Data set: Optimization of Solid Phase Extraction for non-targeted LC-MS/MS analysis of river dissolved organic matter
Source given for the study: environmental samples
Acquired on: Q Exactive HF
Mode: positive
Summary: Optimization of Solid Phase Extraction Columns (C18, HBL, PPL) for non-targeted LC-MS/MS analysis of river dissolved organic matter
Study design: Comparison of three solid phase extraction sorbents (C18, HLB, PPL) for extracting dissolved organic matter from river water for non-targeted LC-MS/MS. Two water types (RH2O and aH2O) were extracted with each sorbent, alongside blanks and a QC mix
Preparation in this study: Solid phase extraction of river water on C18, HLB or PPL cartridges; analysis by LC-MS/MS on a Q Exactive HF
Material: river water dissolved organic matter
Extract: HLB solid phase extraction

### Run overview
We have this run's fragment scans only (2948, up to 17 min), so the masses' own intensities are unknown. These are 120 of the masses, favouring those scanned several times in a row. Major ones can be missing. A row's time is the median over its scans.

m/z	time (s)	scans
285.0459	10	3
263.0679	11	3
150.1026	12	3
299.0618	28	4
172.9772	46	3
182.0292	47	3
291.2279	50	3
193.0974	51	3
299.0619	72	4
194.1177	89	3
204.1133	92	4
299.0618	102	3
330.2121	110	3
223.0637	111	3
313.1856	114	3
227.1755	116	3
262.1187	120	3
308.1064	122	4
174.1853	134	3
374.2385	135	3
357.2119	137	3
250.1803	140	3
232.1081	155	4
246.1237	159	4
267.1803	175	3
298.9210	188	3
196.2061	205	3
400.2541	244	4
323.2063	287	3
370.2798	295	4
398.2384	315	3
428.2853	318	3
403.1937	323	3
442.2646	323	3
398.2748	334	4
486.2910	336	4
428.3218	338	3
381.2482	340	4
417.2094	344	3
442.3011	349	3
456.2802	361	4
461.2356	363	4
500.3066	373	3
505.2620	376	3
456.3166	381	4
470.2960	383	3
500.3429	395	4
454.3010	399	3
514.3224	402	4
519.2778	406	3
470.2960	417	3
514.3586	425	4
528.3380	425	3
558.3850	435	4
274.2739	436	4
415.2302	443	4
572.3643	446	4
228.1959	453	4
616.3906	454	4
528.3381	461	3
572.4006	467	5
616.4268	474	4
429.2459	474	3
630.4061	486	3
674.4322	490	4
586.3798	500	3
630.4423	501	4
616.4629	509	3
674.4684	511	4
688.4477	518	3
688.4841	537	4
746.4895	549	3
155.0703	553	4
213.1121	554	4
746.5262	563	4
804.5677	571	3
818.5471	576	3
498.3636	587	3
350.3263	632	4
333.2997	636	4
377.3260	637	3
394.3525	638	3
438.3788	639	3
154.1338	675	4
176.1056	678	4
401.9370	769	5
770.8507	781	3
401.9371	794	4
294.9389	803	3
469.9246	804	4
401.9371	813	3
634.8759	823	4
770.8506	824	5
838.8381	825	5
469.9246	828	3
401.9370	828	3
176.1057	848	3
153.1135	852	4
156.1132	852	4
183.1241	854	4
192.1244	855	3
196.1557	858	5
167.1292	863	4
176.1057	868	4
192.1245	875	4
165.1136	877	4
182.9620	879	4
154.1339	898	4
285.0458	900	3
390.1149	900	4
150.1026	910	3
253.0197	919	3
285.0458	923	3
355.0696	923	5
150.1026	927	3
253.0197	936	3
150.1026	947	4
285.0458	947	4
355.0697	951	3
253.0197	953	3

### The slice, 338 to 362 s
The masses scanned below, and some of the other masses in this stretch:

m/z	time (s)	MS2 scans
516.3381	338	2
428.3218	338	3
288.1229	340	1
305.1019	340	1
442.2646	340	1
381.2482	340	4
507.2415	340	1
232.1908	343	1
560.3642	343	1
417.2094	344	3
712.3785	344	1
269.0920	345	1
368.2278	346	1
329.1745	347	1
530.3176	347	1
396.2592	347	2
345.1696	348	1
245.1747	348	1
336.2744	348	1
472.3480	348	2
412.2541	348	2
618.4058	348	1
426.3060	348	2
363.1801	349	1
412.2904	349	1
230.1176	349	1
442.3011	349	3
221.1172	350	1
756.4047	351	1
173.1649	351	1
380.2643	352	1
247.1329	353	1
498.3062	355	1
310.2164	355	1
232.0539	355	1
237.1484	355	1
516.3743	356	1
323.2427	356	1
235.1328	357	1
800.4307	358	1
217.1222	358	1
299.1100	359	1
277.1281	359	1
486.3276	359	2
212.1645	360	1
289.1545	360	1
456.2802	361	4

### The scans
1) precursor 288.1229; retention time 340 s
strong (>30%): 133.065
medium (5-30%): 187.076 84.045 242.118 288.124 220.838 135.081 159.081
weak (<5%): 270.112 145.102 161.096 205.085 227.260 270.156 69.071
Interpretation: The ion is C16H18NO4+. Confidence 0.99.

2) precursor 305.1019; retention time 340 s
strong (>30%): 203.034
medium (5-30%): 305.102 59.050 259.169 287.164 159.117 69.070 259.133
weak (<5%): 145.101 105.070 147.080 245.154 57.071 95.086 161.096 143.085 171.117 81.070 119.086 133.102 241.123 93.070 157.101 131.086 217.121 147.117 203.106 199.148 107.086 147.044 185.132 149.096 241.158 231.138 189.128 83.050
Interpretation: Tentatively Oxypeucedanin, CC(C)(O)C(O)COc1c2ccoc2cc2oc(=O)ccc12 or a related isomer (C16H16O6, [M+H]+). Confidence 0.62.
Chance of each structure for C16H16O6 [M+H]+: Oxypeucedanin, CC(C)(O)C(O)COc1c2ccoc2cc2oc(=O)ccc12 (0.18); something else (0.82)

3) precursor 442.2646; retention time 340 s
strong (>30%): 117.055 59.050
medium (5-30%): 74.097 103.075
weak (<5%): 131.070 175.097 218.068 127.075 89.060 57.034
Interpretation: Fragments: 131.070 C6H11O3+, 117.055 C5H9O3+, 103.075 C5H11O2+, 59.050 C3H7O+. Likely formula C19H36O10 ([M+NH4]+, ion C19H40NO10+). Confidence 0.83. Class: Carboxylic acids and derivatives.
Chance of each structure for C19H36O10 [M+NH4]+: COC(=O)COCCOCCOCCOCCOCCOCC(=O)OC(C)(C)C (0.13); something else (0.87)

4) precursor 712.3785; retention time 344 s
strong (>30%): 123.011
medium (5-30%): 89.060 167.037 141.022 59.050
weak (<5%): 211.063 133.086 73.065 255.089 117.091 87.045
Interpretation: Level 4: C40H47F2N7O3 | [M+H]+.

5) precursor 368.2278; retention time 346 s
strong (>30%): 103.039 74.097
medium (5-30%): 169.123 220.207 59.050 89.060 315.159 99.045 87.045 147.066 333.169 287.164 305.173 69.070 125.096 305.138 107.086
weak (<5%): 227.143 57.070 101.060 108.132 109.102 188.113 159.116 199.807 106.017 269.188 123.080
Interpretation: The ion is C16H34NO8+. Confidence 0.96. Class: Carboxylic acids and derivatives.

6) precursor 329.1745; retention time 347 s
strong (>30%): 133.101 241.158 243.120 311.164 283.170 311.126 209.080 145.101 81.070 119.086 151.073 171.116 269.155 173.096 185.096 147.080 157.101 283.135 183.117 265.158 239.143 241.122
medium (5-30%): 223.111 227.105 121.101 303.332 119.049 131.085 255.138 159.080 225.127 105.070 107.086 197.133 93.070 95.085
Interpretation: Fragment formulas: 311.164 C20H23O3+, 283.170 C19H23O2+, 241.158 C17H21O+, 145.101 C11H13+, 133.101 C10H13+, 81.070 C6H9+. The ion is C20H25O4+. Confidence 0.99.

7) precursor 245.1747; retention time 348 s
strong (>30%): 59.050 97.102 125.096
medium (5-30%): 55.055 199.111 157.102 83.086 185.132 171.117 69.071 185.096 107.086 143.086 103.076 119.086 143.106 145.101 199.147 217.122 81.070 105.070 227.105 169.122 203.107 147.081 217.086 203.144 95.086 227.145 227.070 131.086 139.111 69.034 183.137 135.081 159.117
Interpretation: The ion is C13H25O4+. Confidence 1.00.

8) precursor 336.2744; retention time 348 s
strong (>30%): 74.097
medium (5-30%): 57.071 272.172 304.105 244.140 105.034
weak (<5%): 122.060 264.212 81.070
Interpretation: Peaks explained: 105.034 C7H5O+, 74.097 C4H12N+, 57.071 C4H9+. Ion formula probably C17H38NO5+. Confidence 0.53.

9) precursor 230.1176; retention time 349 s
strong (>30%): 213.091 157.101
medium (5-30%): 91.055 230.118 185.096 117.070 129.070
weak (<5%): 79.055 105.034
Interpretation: The ion is C14H16NO2+. Confidence 0.99.

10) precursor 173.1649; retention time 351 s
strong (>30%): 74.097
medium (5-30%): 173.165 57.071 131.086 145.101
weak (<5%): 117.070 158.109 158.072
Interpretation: Likely formula C9H20N2O ([M+H]+, ion C9H21N2O+). Confidence 0.98. Class: Organic carbonic acids and derivatives.
Chance of each structure for C9H20N2O [M+H]+: N,N'-Dibutylurea, CCCCNC(=O)NCCCC (0.27); something else (0.73)

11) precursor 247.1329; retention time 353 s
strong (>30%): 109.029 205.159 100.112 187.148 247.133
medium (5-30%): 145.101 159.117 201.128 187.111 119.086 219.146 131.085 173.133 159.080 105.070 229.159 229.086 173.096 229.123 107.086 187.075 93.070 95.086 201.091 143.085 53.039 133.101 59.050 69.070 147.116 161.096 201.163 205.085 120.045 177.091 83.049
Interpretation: Assigned ions: 159.117 C12H15+, 145.101 C11H13+, 109.029 C6H5O2+. The ion is C15H19O3+. Confidence 1.00.

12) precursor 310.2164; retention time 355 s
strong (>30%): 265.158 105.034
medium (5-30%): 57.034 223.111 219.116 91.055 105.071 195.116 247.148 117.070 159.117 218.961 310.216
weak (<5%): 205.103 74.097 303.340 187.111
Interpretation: The ion is C21H28NO+. Confidence 1.00. Class: Benzene and substituted derivatives.

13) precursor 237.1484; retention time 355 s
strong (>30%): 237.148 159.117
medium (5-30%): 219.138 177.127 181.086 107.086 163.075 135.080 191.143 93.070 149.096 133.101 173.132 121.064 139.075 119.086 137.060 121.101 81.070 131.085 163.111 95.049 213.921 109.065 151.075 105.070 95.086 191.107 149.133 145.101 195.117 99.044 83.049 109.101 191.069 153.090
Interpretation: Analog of parthenolide (C=C1C(=O)OC2C1CCC(C)=CCCC1(C)OC21); mass difference -12.0000, -C. That gives C14H20O3 ([M+H]+). The link is tentative.

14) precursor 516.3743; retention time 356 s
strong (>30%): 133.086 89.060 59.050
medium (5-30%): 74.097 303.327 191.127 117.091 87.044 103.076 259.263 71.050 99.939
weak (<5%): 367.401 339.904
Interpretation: The ion is C24H54NO10+. Confidence 0.95. Class: Organooxygen compounds.

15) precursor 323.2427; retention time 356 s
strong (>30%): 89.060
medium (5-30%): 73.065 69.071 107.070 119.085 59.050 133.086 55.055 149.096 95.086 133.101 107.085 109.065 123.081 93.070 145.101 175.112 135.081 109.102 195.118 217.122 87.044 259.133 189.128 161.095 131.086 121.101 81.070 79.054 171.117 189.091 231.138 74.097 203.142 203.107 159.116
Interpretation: Likely formula C16H34O6 ([M+H]+, ion C16H35O6+). Confidence 0.94.

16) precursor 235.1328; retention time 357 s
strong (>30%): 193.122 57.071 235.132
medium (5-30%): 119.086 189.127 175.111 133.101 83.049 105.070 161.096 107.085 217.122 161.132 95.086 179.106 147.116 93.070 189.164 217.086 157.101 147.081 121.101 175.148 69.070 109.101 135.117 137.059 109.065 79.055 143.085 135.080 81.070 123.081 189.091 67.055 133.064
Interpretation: The ion is C14H19O3+. Confidence 1.00.

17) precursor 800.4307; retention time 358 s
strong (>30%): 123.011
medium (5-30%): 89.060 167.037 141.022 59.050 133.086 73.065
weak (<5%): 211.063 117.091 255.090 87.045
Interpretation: Low-mass fragments fit 133.086 C6H13O3+, 89.060 C4H9O2+, 73.065 C4H9O+. Possible markers: 89.060 (polyethylene glycol unit). No confident formula. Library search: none.

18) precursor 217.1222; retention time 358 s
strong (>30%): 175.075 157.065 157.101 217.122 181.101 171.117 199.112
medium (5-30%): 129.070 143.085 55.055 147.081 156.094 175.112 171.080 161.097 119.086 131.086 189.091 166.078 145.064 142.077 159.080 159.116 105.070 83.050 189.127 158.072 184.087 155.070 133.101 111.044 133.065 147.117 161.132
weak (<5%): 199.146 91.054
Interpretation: The ion is C14H17O2+. Confidence 1.00.

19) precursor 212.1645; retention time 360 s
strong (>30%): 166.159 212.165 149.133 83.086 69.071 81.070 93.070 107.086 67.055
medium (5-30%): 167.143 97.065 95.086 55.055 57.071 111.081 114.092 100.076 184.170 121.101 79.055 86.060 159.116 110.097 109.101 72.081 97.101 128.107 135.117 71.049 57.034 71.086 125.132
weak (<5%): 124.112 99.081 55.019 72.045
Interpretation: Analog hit: Dodecanedioic acid | O=C(O)CCCCCCCCCCC(=O)O | [M+H-H2O]+ | delta -0.9840 | +HN -O. That gives C12H22NO2+. Likely change: O replaced by NH (such as acid to amide). The scaffold is a hypothesis.

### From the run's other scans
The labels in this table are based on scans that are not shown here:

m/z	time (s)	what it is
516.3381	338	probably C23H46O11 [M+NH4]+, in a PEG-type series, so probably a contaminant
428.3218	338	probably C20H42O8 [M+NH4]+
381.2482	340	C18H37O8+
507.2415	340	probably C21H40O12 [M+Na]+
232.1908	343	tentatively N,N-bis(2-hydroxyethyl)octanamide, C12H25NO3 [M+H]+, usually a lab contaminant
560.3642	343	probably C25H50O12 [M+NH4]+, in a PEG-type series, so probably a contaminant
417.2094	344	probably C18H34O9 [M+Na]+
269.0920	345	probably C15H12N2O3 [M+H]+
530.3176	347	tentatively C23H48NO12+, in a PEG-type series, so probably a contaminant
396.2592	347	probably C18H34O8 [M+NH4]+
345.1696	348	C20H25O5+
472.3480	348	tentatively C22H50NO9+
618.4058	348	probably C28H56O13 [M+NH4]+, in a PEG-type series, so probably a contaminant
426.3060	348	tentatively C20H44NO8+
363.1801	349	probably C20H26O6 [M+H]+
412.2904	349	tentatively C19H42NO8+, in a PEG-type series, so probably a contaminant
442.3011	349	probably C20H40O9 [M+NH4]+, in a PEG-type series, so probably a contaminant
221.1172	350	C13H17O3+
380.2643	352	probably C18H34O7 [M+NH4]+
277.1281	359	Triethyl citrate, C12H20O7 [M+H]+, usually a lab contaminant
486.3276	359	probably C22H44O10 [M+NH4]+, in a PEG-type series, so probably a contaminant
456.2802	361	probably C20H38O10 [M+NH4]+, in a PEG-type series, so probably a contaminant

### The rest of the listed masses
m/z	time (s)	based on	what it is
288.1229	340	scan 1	C16H18NO4+
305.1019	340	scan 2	tentatively Oxypeucedanin or an isomer, C16H16O6 [M+H]+
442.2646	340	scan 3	probably C19H36O10 [M+NH4]+, in a PEG-type series, so probably a contaminant
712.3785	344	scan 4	probably C40H47F2N7O3 [M+H]+
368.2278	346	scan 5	C16H34NO8+, in a PEG-type series, so probably a contaminant
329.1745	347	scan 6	C20H25O4+
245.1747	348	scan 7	C13H25O4+
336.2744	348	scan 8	tentatively C17H38NO5+
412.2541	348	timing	probably [M+NH4]+ of the molecule that gives 417.2094 (C18H34O9)
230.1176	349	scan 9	C14H16NO2+
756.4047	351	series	probably an ethoxylated polymer, in a series with steps of C2H4O
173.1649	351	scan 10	probably C9H20N2O [M+H]+
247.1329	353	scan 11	C15H19O3+
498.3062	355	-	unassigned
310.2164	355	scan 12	C21H28NO+
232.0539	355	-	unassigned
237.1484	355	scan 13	probably C14H20O3 [M+H]+
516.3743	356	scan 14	C24H54NO10+
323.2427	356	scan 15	probably C16H34O6 [M+H]+
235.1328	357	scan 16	C14H19O3+
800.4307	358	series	probably an ethoxylated polymer, in a series with steps of C2H4O
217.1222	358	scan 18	C14H17O2+
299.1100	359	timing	probably [M+Na]+ of the molecule that gives 277.1281 (Triethyl citrate), usually a lab contaminant
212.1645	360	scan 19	C12H22NO2+
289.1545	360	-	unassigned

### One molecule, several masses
- At 344 s, 2 masses probably come from one molecule, C18H34O9: 417.2094 [M+Na]+ and 412.2541 [M+NH4]+.
- At 359 s, 2 masses probably come from one molecule, Triethyl citrate (C12H20O7), usually a lab contaminant: 277.1281 [M+H]+ and 299.1100 [M+Na]+.